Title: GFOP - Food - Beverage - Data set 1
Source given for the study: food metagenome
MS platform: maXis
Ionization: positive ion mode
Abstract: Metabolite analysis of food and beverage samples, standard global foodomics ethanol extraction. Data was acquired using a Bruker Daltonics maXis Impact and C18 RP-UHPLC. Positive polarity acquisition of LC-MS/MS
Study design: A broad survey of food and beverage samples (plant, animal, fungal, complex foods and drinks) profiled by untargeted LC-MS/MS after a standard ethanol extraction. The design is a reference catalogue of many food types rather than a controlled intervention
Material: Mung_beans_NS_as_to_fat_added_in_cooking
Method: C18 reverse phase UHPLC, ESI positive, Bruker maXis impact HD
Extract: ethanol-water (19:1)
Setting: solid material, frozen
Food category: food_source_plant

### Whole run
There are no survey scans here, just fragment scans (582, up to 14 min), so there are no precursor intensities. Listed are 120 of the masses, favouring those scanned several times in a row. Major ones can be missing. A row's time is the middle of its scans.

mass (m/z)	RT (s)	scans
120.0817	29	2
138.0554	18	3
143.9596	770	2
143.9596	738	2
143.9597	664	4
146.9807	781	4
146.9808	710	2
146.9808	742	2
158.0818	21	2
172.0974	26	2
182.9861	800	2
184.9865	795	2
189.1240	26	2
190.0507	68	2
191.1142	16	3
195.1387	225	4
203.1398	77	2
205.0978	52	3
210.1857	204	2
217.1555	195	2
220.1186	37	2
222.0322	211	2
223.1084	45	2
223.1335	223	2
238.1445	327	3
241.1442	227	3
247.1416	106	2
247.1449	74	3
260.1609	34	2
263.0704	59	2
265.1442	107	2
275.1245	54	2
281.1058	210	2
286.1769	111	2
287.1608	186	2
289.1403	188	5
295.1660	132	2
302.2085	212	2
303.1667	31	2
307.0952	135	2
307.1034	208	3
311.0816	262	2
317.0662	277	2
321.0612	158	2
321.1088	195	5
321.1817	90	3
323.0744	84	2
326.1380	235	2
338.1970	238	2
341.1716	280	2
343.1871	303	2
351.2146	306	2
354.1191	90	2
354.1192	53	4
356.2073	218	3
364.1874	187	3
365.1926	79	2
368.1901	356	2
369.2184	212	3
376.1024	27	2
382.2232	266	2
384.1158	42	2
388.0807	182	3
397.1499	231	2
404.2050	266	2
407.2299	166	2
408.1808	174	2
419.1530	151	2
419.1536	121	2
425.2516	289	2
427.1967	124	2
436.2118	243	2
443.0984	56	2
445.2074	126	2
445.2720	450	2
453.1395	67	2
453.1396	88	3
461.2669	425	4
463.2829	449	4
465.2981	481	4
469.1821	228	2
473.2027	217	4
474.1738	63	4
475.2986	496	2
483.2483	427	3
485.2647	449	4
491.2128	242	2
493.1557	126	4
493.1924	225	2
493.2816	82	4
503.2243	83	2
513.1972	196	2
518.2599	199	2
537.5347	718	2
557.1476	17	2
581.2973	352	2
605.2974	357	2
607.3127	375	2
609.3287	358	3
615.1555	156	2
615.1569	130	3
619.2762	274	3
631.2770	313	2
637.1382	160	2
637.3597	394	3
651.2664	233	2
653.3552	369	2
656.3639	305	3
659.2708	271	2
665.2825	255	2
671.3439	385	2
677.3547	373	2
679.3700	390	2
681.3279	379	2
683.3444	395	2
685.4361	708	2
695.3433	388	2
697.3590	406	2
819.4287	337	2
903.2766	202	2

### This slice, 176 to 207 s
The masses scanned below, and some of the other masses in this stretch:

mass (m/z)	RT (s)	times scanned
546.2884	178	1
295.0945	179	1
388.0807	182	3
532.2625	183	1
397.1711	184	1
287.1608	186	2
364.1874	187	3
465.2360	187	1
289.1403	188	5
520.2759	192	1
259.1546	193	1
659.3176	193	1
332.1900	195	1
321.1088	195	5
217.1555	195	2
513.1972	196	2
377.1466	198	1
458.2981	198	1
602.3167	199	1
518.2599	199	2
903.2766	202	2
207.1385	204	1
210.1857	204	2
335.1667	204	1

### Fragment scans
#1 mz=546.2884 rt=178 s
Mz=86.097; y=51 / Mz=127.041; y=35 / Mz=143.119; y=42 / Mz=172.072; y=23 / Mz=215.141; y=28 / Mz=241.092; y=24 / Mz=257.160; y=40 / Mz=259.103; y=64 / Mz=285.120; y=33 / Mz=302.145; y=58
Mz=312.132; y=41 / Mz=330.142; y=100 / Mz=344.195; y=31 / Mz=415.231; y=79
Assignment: Low-mass fragments fit 172.072 C6H10N3O3+, 143.119 C7H15N2O+, 127.041 C6H7O3+, 86.097 C5H12N+. Often a marker: 86.097 (leucine or isoleucine immonium); isomers are possible.

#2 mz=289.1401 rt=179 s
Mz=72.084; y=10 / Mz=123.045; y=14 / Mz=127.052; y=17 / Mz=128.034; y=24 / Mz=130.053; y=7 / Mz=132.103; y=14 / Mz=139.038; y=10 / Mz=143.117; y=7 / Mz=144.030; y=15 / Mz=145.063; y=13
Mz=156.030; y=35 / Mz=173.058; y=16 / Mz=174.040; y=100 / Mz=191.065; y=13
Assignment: Best ion formula, uncertain: C12H21N2O6+. This ion alone may not settle the call. Estimated probability 0.51.
Fragment ions:
123.045 C7H7O2+
132.103 C6H14NO2+
144.030 C5H6NO4+
156.030 C6H6NO4+
174.040 C6H8NO5+

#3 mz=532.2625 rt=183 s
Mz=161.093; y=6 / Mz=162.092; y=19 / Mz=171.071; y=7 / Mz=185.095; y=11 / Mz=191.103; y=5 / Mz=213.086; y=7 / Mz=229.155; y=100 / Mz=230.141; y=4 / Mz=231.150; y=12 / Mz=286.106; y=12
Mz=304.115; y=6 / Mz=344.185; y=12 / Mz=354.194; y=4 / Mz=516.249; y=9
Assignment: Best ion formula, uncertain: C22H38N5O10+. Estimated probability 0.62.
Fragment ions:
161.093 C6H13N2O3+
162.092 C10H12NO+
185.095 C11H11N3+•
191.103 C7H15N2O4+
229.155 C11H21N2O3+
230.141 C12H16N5+
231.150 C14H19N2O+
304.115 C11H18N3O7+

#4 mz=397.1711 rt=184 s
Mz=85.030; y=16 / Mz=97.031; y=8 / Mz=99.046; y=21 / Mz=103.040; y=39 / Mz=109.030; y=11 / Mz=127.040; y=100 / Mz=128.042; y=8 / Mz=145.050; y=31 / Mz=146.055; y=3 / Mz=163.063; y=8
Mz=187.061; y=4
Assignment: Low-mass fragments fit 127.040 C6H7O3+, 103.040 C4H7O3+.

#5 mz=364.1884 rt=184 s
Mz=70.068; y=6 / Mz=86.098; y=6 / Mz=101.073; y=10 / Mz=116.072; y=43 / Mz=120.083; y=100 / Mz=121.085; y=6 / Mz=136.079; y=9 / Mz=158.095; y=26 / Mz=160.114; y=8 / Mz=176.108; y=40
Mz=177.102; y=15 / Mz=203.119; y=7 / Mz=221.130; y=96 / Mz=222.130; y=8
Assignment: The ion is C18H26N3O5+. Estimated probability 1.00. Class: Carboxylic acids and derivatives.
Fragment ions:
86.098 C5H12N+
116.072 C5H10NO2+
160.114 C11H14N+
176.108 C11H14NO+
203.119 C12H15N2O+
221.130 C12H17N2O2+

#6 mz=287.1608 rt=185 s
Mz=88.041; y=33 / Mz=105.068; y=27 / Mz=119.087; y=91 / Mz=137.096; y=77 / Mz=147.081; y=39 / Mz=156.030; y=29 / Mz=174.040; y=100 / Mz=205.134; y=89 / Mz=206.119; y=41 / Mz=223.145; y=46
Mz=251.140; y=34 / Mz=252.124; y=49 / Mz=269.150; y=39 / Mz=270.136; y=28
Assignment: C13H23N2O5+; most likely C13H22N2O5 as [M+H]+. No structure assigned. Estimated probability 0.85. Class: Carboxylic acids and derivatives.
Fragment ions:
88.041 C3H6NO2+
119.087 C9H11+
137.096 C9H13O+
147.081 C10H11O+
156.030 C6H6NO4+
174.040 C6H8NO5+
205.134 C12H17N2O+
206.119 C12H16NO2+
223.145 C12H19N2O2+ (loss of CH2O2 + H2O)
251.140 C13H19N2O3+ (loss of 2 H2O)
252.124 C13H18NO4+ (loss of H2O + NH3)
269.150 C13H21N2O4+ (loss of H2O)
270.136 C13H20NO5+ (loss of NH3)

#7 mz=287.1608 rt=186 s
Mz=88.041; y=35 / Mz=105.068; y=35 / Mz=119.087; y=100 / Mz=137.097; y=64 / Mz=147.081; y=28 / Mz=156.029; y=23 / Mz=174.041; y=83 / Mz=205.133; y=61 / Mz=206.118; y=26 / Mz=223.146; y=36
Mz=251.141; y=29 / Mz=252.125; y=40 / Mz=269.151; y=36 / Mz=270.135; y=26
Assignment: C13H23N2O5+; most likely C13H22N2O5 as [M+H]+. No structure assigned. Estimated probability 0.85. Class: Carboxylic acids and derivatives.
Fragment ions:
137.097 C9H13O+
147.081 C10H11O+
156.029 C6H6NO4+
174.041 C6H8NO5+
205.133 C12H17N2O+
206.118 C12H16NO2+
223.146 C12H19N2O2+ (loss of CH2O2 + H2O)
251.141 C13H19N2O3+ (loss of 2 H2O)
252.125 C13H18NO4+ (loss of H2O + NH3)
269.151 C13H21N2O4+ (loss of H2O)
270.135 C13H20NO5+ (loss of NH3)

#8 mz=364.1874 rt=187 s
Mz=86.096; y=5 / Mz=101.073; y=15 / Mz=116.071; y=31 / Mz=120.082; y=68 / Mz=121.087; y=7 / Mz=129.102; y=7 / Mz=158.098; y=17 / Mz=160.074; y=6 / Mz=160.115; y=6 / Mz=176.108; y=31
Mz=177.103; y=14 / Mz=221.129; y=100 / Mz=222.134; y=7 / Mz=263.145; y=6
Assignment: C18H26N3O5+; most likely C18H25N3O5 as [M+H]+. No structure assigned. Estimated probability 0.95.
Fragment ions:
86.096 C5H12N+
116.071 C5H10NO2+
120.082 C8H10N+
129.102 C6H13N2O+
158.098 C11H12N+
176.108 C11H14NO+
177.103 C10H13N2O+
221.129 C12H17N2O2+
Candidates for C18H25N3O5 [M+H]+, with the chance of each:
Phe-Thr-Pro, CC(O)C(NC(=O)C(N)Cc1ccccc1)C(=O)N1CCCC1C(=O)O, p=0.53
Thr-Phe-Pro, CC(O)C(N)C(=O)NC(Cc1ccccc1)C(=O)N1CCCC1C(=O)O, p=0.11
none of these, p=0.36

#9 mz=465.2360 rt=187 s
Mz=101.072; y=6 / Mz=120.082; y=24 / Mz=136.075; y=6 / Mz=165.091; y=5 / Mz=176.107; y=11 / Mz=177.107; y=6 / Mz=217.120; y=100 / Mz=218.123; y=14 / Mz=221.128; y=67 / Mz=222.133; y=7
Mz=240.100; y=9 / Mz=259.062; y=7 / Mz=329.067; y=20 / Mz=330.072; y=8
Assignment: C22H33N4O7+; most likely C22H32N4O7 as [M+H]+. No structure assigned. Estimated probability 0.95. Class: Polypeptides.
Fragment ions:
101.072 C4H9N2O+
120.082 C8H10N+
165.091 C10H13O2+
217.120 C9H17N2O4+
221.128 C12H17N2O2+
240.100 C10H14N3O4+
259.062 C14H11O5+
Candidates for C22H32N4O7 [M+H]+, with the chance of each:
CC(O)C(NC(=O)C1CCCN1C(=O)C(NC(=O)C(N)Cc1ccccc1)C(C)O)C(=O)O (in silico), p=0.17
CC(O)C(N)C(=O)NC(Cc1ccccc1)C(=O)N1CCCC1C(=O)NC(C(=O)O)C(C)O (in silico), p=0.03
none of these, p=0.80

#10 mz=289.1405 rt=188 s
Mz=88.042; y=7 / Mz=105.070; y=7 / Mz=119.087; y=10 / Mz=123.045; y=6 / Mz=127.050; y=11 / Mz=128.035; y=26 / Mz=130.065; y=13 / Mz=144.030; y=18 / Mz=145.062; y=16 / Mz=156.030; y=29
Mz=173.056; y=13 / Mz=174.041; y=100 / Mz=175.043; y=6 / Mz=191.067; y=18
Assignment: C12H21N2O6+; most likely C12H20N2O6 as [M+H]+. No structure assigned. Estimated probability 0.93. Class: Carboxylic acids and derivatives.
Fragment ions:
105.070 C8H9+
119.087 C9H11+
123.045 C7H7O2+
127.050 C5H7N2O2+
128.035 C5H6NO3+
130.065 C9H8N+
144.030 C5H6NO4+
145.062 C5H9N2O3+
156.030 C6H6NO4+
173.056 C6H9N2O4+
174.041 C6H8NO5+
191.067 C6H11N2O5+ (loss of C6H10O)

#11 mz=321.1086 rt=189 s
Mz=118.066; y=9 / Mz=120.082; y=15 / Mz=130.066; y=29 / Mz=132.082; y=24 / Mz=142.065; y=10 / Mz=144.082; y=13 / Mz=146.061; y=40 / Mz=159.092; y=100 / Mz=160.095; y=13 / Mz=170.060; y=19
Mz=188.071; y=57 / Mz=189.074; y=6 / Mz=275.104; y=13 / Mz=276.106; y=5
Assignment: [M+H]+ of C15H16N2O6; a weak lead is O=C(CC(O)C(=O)O)NC(Cc1c[nH]c2ccccc12)C(=O)O or something close to it. Estimated probability 0.52. Class: Carboxylic acids and derivatives.
Fragment ions:
118.066 C8H8N+
120.082 C8H10N+
130.066 C9H8N+
132.082 C9H10N+
142.065 C10H8N+
144.082 C10H10N+
146.061 C9H8NO+
159.092 C10H11N2+
170.060 C11H8NO+
188.071 C11H10NO2+
275.104 C14H15N2O4+ (loss of CH2O2)
Candidates for C15H16N2O6 [M+H]+, with the chance of each:
O=C(CC(O)C(=O)O)NC(Cc1c[nH]c2ccccc12)C(=O)O, p=0.21
none of these, p=0.79

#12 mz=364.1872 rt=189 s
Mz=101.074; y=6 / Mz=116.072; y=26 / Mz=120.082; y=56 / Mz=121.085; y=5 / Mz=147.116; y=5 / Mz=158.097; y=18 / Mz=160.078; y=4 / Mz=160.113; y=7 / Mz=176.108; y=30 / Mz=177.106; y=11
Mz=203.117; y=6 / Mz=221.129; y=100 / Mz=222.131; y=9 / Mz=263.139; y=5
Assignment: [M+H]+ of C18H25N3O5; a weak lead is Phe-Thr-Pro, CC(O)C(NC(=O)C(N)Cc1ccccc1)C(=O)N1CCCC1C(=O)O or something close to it. Estimated probability 0.50. Class: Carboxylic acids and derivatives.
Fragment ions:
116.072 C5H10NO2+
120.082 C8H10N+
158.097 C11H12N+
160.113 C11H14N+
176.108 C11H14NO+
221.129 C12H17N2O2+
263.139 C14H19N2O3+

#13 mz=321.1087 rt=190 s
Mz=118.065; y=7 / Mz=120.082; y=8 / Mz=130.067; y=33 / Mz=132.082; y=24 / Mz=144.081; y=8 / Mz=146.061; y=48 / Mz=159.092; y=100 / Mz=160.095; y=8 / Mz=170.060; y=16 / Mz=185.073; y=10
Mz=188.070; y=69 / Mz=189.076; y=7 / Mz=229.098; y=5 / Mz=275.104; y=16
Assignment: [M+H]+ of C15H16N2O6; a weak lead is O=C(CC(O)C(=O)O)NC(Cc1c[nH]c2ccccc12)C(=O)O or something close to it. Estimated probability 0.52.
Fragment ions:
118.065 C8H8N+
120.082 C8H10N+
130.067 C9H8N+
132.082 C9H10N+
144.081 C10H10N+
146.061 C9H8NO+
159.092 C10H11N2+
170.060 C11H8NO+
185.073 C11H9N2O+
188.070 C11H10NO2+
229.098 C13H13N2O2+ (loss of C2H4O4)
275.104 C14H15N2O4+ (loss of CH2O2)
Candidates for C15H16N2O6 [M+H]+, with the chance of each:
O=C(CC(O)C(=O)O)NC(Cc1c[nH]c2ccccc12)C(=O)O, p=0.21
none of these, p=0.79

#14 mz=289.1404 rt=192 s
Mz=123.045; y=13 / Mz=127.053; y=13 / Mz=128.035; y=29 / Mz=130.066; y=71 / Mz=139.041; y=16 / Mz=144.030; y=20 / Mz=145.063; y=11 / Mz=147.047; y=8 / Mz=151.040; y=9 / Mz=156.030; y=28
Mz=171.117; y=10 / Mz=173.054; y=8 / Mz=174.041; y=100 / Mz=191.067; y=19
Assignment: C12H21N2O6+; most likely C12H20N2O6 as [M+H]+. No structure assigned. Estimated probability 0.91. Class: Carboxylic acids and derivatives.
Fragment ions:
123.045 C7H7O2+
128.035 C5H6NO3+
130.066 C9H8N+
144.030 C5H6NO4+
151.040 C8H7O3+
156.030 C6H6NO4+
174.041 C6H8NO5+
191.067 C6H11N2O5+ (loss of C6H10O)

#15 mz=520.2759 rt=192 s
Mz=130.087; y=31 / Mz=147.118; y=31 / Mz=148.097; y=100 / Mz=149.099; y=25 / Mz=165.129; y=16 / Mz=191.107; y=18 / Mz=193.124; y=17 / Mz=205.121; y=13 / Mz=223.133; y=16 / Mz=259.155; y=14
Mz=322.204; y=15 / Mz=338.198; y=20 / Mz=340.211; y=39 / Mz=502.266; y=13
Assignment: Best ion formula, uncertain: C24H42NO11+. Estimated probability 0.59.
Fragment ions:
130.087 C6H12NO2+
147.118 C11H15+
148.097 C6H14NO3+
191.107 C12H15O2+
193.124 C12H17O2+
223.133 C13H19O3+
259.155 C13H23O5+
322.204 C18H28NO4+
338.198 C18H28NO5+
502.266 C24H40NO10+ (loss of H2O)

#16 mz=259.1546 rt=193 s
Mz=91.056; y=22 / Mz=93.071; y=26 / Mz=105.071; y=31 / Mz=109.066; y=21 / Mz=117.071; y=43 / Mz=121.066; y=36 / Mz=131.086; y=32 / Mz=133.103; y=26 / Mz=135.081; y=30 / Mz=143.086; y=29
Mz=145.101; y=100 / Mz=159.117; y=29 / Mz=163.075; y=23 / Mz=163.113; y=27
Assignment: C13H23O5+; most likely C13H22O5 as [M+H]+. No structure assigned. Estimated probability 0.75.
Fragment ions:
105.071 C8H9+
109.066 C7H9O+
117.071 C9H9+
121.066 C8H9O+
131.086 C10H11+
135.081 C9H11O+
143.086 C11H11+
145.101 C11H13+
159.117 C12H15+
163.075 C10H11O2+
163.113 C11H15O+

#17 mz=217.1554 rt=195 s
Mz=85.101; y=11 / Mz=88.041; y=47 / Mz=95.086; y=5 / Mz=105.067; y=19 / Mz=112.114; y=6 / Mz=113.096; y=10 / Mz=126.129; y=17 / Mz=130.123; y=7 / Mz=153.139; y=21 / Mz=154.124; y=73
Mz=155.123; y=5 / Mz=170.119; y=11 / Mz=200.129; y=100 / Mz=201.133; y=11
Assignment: C10H21N2O3+; most likely C10H20N2O3 as [M+H]+. No structure assigned. Estimated probability 0.91. Class: Carboxylic acids and derivatives.
Fragment ions:
85.101 C6H13+
95.086 C7H11+
105.067 C3H9N2O2+
113.096 C7H13O+
126.129 C8H16N+ (loss of C2H5NO3)
130.123 C7H16NO+ (loss of C3H5NO2)
153.139 C9H17N2+ (loss of CH2O2 + H2O)
154.124 C9H16NO+ (loss of CH5NO2)
170.119 C9H16NO2+ (loss of CH5NO)
200.129 C10H18NO3+ (loss of NH3)
Candidates for C10H20N2O3 [M+H]+, with the chance of each:
3-amino-2-(heptanoylamino)propanoic acid, CCCCCCC(=O)NC(CN)C(=O)O, p=0.44
none of these, p=0.56

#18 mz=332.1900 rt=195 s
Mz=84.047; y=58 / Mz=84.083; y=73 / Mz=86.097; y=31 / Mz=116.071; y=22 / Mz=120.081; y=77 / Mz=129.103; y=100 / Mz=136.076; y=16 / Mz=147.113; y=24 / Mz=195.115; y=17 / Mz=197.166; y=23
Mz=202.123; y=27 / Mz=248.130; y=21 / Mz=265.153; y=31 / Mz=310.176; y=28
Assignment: Low-mass fragments fit 147.113 C6H15N2O2+, 120.081 C8H10N+, 116.071 C5H10NO2+, 86.097 C5H12N+. Often a marker: 120.081 (phenylalanine immonium), 86.097 (leucine or isoleucine immonium); isomers are possible.

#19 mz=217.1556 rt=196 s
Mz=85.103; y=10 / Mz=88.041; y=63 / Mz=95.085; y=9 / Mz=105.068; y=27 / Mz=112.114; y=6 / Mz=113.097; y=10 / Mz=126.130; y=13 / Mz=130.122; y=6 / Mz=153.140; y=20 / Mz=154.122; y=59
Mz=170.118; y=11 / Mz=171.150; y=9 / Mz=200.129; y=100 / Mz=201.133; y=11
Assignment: C10H21N2O3+; most likely C10H20N2O3 as [M+H]+. No structure assigned. Estimated probability 0.94. Class: Carboxylic acids and derivatives.
Fragment ions:
88.041 C3H6NO2+
95.085 C7H11+
113.097 C7H13O+
154.122 C9H16NO+ (loss of CH5NO2)
170.118 C9H16NO2+ (loss of CH5NO)
171.150 C9H19N2O+ (loss of CH2O2)
200.129 C10H18NO3+ (loss of NH3)
Candidates for C10H20N2O3 [M+H]+, with the chance of each:
3-amino-2-(heptanoylamino)propanoic acid, CCCCCCC(=O)NC(CN)C(=O)O, p=0.44
none of these, p=0.56

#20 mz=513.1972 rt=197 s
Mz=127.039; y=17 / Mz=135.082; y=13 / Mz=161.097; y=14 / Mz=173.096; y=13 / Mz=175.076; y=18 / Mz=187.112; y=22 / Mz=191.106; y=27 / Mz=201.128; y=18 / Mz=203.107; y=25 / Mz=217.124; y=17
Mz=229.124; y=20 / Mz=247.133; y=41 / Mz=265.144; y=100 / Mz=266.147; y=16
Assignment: C24H33O12+; most likely C24H32O12 as [M+H]+. No structure assigned. Estimated probability 0.83.
Fragment ions:
127.039 C6H7O3+
135.082 C9H11O+
161.097 C11H13O+
173.096 C12H13O+
175.076 C11H11O2+
187.112 C13H15O+
201.128 C14H17O+
203.107 C13H15O2+
217.124 C14H17O2+
229.124 C15H17O2+
247.133 C15H19O3+
265.144 C15H21O4+

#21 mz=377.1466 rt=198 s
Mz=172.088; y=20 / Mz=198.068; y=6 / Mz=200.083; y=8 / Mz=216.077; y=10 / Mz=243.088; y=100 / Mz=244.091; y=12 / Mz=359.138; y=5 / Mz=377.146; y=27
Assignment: Putatively Riboflavin (C17H20N4O6, [M+H]+): Cc1cc2nc3c(=O)[nH]c(=O)nc-3n(CC(O)C(O)C(O)CO)c2cc1C. Compound class: Organoheterocyclic compounds > Pteridines and derivatives.
Fragment ions:
172.088 C10H10N3+
198.068 C11H8N3O+
200.083 C11H10N3O+
359.138 C17H19N4O5+ (loss of H2O)
377.146 C17H21N4O6+ precursor

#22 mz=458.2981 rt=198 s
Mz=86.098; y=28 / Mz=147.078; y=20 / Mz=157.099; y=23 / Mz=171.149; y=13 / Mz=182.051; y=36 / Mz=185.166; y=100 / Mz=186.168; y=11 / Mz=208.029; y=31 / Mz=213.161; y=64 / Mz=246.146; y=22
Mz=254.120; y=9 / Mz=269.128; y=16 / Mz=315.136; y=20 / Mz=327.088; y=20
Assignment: Best ion formula, uncertain: C21H40N5O6+. Estimated probability 0.75.
Fragment ions:
147.078 C5H11N2O3+
157.099 C7H13N2O2+
185.166 C10H21N2O+
213.161 C11H21N2O2+
246.146 C10H20N3O4+
269.128 C13H19NO5+•
Candidates for C21H39N5O6 [M+H]+, with the chance of each:
CCC(C)C(NC(=O)C(NC(=O)C(N)C(C)C)C(C)C)C(=O)NC(CCC(N)=O)C(=O)O, p=0.14
CC(C)CC(N)C(=O)NC(C(=O)NC(C(=O)NC(CCC(N)=O)C(=O)O)C(C)C)C(C)C (in silico), p=0.03
none of these, p=0.83

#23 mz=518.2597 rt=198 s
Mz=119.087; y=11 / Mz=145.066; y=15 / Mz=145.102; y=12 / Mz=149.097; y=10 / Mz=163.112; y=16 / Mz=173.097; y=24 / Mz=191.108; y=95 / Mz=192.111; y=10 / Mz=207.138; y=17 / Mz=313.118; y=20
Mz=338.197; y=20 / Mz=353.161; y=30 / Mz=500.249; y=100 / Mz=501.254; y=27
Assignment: Precursor loses H2O to 500.249, C6H12O6 to 338.197. Low-mass fragments fit 145.102 C11H13+, 119.087 C9H11+.

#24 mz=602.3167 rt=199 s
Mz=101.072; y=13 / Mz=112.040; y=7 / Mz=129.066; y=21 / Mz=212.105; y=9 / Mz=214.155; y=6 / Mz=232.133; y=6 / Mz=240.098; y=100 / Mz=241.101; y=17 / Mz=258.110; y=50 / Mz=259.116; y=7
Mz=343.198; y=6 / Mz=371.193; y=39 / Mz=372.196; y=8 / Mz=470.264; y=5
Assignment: Best ion formula, uncertain: C25H44N7O10+. Estimated probability 0.52.
Fragment ions:
101.072 C4H9N2O+
112.040 C5H6NO2+
129.066 C5H9N2O2+
232.133 C14H18NO2+
240.098 C10H14N3O4+
470.264 C21H36N5O7+

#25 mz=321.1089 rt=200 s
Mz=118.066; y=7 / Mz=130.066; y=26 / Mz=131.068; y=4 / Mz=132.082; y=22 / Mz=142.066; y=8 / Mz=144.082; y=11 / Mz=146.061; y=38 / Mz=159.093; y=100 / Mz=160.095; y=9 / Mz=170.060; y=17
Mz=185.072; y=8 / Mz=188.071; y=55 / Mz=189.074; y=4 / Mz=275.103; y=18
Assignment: [M+H]+ of C15H16N2O6; a weak lead is O=C(CC(O)C(=O)O)NC(Cc1c[nH]c2ccccc12)C(=O)O or something close to it. Estimated probability 0.52. Class: Carboxylic acids and derivatives.
Fragment ions:
118.066 C8H8N+
130.066 C9H8N+
132.082 C9H10N+
142.066 C10H8N+
144.082 C10H10N+
146.061 C9H8NO+
159.093 C10H11N2+
170.060 C11H8NO+
185.072 C11H9N2O+
188.071 C11H10NO2+
275.103 C14H15N2O4+ (loss of CH2O2)
Candidates for C15H16N2O6 [M+H]+, with the chance of each:
O=C(CC(O)C(=O)O)NC(Cc1c[nH]c2ccccc12)C(=O)O, p=0.21
none of these, p=0.79

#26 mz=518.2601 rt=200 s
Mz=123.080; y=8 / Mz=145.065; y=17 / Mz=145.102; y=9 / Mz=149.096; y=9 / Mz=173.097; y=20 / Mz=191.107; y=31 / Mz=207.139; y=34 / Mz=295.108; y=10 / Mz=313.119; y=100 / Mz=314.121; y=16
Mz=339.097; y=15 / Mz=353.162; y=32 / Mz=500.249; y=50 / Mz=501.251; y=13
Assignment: Precursor ion composition C24H40NO11+; no structure assigned.
Fragment ions:
123.080 C8H11O+
145.065 C10H9O+
145.102 C11H13+
149.096 C10H13O+
173.097 C12H13O+
191.107 C12H15O2+
207.139 C13H19O2+
313.119 C14H19NO7+•
353.162 C18H25O7+
500.249 C24H38NO10+ (loss of H2O)

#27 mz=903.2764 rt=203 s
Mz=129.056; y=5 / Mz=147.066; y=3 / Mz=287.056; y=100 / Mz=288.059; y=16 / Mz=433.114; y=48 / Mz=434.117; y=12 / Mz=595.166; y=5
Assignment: C39H51O24+; most likely C39H50O24 as [M+H]+. No structure assigned. Estimated probability 0.97. Class: Flavonoids.
Fragment ions:
129.056 C6H9O3+
287.056 C15H11O6+
433.114 C21H21O10+
595.166 C27H31O15+
Candidates for C39H50O24 [M+H]+, with the chance of each:
CC1OC(Oc2c(-c3ccc(O)cc3)oc3cc(OC4OC(C)C(O)C(O)C4OC4OC(CO)C(O)C(O)C4OC4OC(CO)C(O)C(O)C4O)cc(O)c3c2=O)C(O)C(O)C1O, p=0.13
CC1OC(OCC2OC(OC3C(Oc4c(-c5ccc(O)cc5)oc5cc(OC6OC(C)C(O)C(O)C6O)cc(O)c5c4=O)OC(CO)C(O)C3O)C(O)C(O)C2O)C(O)C(O)C1O, p=0.08
CC1OC(OC2C(O)C(C)OC(Oc3cc(O)c4c(=O)c(OC5OC(COC6OC(CO)C(O)C(O)C6O)C(O)C(O)C5O)c(-c5ccc(O)cc5)oc4c3)C2O)C(O)C(O)C1O, p=0.07
CC1OC(Oc2cc(O)c3c(=O)c(OC4OC(C)C(OC5OC(CO)C(O)C(O)C5O)C(O)C4O)c(-c4ccc(O)cc4)oc3c2)C(O)C(O)C1OC1OC(CO)C(O)C(O)C1O, p=0.04
none of these, p=0.68

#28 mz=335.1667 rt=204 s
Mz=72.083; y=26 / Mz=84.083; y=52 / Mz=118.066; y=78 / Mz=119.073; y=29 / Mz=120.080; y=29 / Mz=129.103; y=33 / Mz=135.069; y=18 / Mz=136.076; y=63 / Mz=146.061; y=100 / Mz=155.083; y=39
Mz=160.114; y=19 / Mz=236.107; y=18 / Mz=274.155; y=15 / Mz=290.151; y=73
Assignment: Low-mass fragments fit 129.103 C6H13N2O+, 120.080 C8H10N+, 118.066 C8H8N+. Often a marker: 120.080 (phenylalanine immonium); isomers are possible.

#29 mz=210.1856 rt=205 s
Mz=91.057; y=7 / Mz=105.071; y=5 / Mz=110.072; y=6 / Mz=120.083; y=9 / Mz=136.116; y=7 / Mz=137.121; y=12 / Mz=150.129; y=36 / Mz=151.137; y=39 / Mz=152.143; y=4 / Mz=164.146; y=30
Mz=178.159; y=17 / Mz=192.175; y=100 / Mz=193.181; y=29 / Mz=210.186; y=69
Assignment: [M+H]+ of C13H23NO; best candidate, uncertain: Coccinelline, CC1CC2CCCC3CCCC(C1)[N+]32[O-]. Estimated probability 0.52.
Fragment ions:
105.071 C8H9+
150.129 C10H16N+ (loss of C3H8O)
178.159 C12H20N+ (loss of CH4O)
192.175 C13H22N+ (loss of H2O)
210.186 C13H24NO+ precursor
Candidates for C13H23NO [M+H]+, with the chance of each:
Coccinelline, CC1CC2CCCC3CCCC(C1)[N+]32[O-], p=0.52
none of these, p=0.48

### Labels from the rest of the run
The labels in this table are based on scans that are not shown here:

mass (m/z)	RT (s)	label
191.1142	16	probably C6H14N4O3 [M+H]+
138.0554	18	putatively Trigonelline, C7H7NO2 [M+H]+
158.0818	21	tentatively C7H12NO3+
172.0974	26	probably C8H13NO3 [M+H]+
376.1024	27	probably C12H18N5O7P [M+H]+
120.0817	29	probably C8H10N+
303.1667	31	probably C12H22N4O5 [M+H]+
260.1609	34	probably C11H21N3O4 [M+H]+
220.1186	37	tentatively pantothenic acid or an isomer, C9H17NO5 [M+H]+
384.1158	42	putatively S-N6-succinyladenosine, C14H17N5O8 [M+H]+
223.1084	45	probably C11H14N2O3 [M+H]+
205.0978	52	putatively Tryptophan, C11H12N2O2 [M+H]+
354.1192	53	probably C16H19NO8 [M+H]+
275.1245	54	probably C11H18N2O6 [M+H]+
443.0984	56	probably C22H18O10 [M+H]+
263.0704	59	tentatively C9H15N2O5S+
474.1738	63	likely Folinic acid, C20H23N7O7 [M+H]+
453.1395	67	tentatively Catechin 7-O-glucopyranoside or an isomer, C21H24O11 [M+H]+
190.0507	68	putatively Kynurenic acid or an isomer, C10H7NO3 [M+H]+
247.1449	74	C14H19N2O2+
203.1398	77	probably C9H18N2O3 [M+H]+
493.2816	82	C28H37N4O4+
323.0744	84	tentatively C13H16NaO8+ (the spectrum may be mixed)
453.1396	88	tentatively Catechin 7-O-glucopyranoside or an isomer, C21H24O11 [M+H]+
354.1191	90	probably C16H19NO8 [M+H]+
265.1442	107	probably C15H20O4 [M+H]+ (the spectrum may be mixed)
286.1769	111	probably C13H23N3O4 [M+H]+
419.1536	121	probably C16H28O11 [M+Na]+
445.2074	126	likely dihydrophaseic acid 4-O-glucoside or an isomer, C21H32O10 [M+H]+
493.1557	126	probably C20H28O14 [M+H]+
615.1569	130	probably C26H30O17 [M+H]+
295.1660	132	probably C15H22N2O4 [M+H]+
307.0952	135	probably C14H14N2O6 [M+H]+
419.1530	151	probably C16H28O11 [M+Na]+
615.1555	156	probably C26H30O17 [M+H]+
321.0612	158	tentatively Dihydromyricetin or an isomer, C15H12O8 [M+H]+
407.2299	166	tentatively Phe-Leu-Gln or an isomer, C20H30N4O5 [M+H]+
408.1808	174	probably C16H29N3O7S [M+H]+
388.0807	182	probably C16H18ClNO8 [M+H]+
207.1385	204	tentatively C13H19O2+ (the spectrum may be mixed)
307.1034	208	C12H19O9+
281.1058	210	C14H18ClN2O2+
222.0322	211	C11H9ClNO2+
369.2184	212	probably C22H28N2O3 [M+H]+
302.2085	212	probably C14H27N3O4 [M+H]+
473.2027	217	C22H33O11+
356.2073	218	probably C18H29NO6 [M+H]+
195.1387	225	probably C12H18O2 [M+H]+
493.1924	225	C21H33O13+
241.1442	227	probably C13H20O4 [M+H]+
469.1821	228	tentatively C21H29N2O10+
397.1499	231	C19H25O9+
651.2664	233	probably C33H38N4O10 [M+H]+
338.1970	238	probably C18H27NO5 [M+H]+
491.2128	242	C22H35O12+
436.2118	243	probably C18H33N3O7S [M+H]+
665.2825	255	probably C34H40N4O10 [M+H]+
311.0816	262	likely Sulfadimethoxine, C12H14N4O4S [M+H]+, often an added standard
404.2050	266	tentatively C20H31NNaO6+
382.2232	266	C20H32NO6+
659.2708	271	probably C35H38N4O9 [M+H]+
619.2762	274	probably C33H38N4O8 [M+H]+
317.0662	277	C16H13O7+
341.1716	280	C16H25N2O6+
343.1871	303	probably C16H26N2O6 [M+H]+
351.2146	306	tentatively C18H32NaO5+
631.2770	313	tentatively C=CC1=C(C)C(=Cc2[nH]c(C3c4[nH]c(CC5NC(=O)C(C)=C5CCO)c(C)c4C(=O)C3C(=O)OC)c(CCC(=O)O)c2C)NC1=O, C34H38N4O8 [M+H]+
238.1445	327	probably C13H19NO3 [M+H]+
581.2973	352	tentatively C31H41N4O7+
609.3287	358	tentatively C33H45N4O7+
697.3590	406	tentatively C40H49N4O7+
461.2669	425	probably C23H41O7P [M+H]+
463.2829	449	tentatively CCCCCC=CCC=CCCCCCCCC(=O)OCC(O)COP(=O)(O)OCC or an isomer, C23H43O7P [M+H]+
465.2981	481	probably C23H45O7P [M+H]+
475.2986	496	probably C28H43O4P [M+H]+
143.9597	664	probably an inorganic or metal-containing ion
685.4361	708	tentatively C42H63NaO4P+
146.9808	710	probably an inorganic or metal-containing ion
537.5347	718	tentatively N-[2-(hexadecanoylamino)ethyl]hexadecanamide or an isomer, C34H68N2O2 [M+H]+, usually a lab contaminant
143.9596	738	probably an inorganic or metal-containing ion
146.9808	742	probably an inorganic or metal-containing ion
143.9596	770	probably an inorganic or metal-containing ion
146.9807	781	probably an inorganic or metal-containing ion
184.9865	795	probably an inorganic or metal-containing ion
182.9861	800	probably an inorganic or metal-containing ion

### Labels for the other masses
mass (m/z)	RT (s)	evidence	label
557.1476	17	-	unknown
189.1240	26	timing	probably [M+NH4]+ of the molecule that gives 172.0974 (C8H13NO3)
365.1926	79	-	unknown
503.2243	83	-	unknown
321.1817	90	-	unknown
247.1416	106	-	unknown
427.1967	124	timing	probably [M+H-H2O]+ of the molecule that gives 445.2074 (likely dihydrophaseic acid 4-O-glucoside or an isomer)
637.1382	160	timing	probably [M+Na]+ of the molecule that gives 615.1555 (C26H30O17)
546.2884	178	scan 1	unknown
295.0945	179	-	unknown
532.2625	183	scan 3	tentatively C22H38N5O10+
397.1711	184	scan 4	unknown
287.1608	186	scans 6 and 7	probably C13H22N2O5 [M+H]+
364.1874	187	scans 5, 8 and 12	tentatively Phe-Thr-Pro or an isomer, C18H25N3O5 [M+H]+
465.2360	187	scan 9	probably C22H32N4O7 [M+H]+
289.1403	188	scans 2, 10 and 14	probably C12H20N2O6 [M+H]+
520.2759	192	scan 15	tentatively C24H42NO11+
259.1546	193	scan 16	probably C13H22O5 [M+H]+
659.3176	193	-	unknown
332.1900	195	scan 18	unknown
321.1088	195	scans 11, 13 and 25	tentatively O=C(CC(O)C(=O)O)NC(Cc1c[nH]c2ccccc12)C(=O)O or an isomer, C15H16N2O6 [M+H]+
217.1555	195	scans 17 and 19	probably C10H20N2O3 [M+H]+
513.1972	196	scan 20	probably C24H32O12 [M+H]+
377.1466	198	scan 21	putatively Riboflavin, C17H20N4O6 [M+H]+
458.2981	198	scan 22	tentatively C21H40N5O6+
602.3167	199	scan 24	tentatively C25H44N7O10+
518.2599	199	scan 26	C24H40NO11+
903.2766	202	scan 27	probably C39H50O24 [M+H]+
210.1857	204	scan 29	tentatively Coccinelline, C13H23NO [M+H]+
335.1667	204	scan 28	unknown
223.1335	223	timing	probably [M+H-H2O]+ of the molecule that gives 241.1442 (C13H20O4)
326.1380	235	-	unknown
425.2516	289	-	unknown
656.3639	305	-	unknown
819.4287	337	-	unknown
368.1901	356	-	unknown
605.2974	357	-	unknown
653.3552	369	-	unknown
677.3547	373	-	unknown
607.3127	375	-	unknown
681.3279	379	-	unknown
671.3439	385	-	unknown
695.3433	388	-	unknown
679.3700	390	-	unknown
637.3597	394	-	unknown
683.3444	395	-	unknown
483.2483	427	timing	probably [M+Na]+ of the molecule that gives 461.2669 (C23H41O7P)
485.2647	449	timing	probably [M+Na]+ of the molecule that gives 463.2829 (tentatively CCCCCC=CCC=CCCCCCCCC(=O)OCC(O)COP(=O)(O)OCC or an isomer)
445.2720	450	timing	probably [M+H-H2O]+ of the molecule that gives 463.2829 (tentatively CCCCCC=CCC=CCCCCCCCC(=O)OCC(O)COP(=O)(O)OCC or an isomer)

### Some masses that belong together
- At 26 s, 2 masses probably come from one molecule, C8H13NO3: 172.0974 [M+H]+ and 189.1240 [M+NH4]+.
- At 126 s, 2 masses probably come from one molecule, likely dihydrophaseic acid 4-O-glucoside or an isomer (C21H32O10): 445.2074 [M+H]+ and 427.1967 [M+H-H2O]+.
- At 156 s, 2 masses probably come from one molecule, C26H30O17: 615.1555 [M+H]+ and 637.1382 [M+Na]+.
- At 227 s, 2 masses probably come from one molecule, C13H20O4: 241.1442 [M+H]+ and 223.1335 [M+H-H2O]+.
- At 425 s, 2 masses probably come from one molecule, C23H41O7P: 461.2669 [M+H]+ and 483.2483 [M+Na]+.
- At 449 s, 3 masses probably come from one molecule, tentatively CCCCCC=CCC=CCCCCCCCC(=O)OCC(O)COP(=O)(O)OCC or an isomer (C23H43O7P): 463.2829 [M+H]+, 485.2647 [M+Na]+ and 445.2720 [M+H-H2O]+.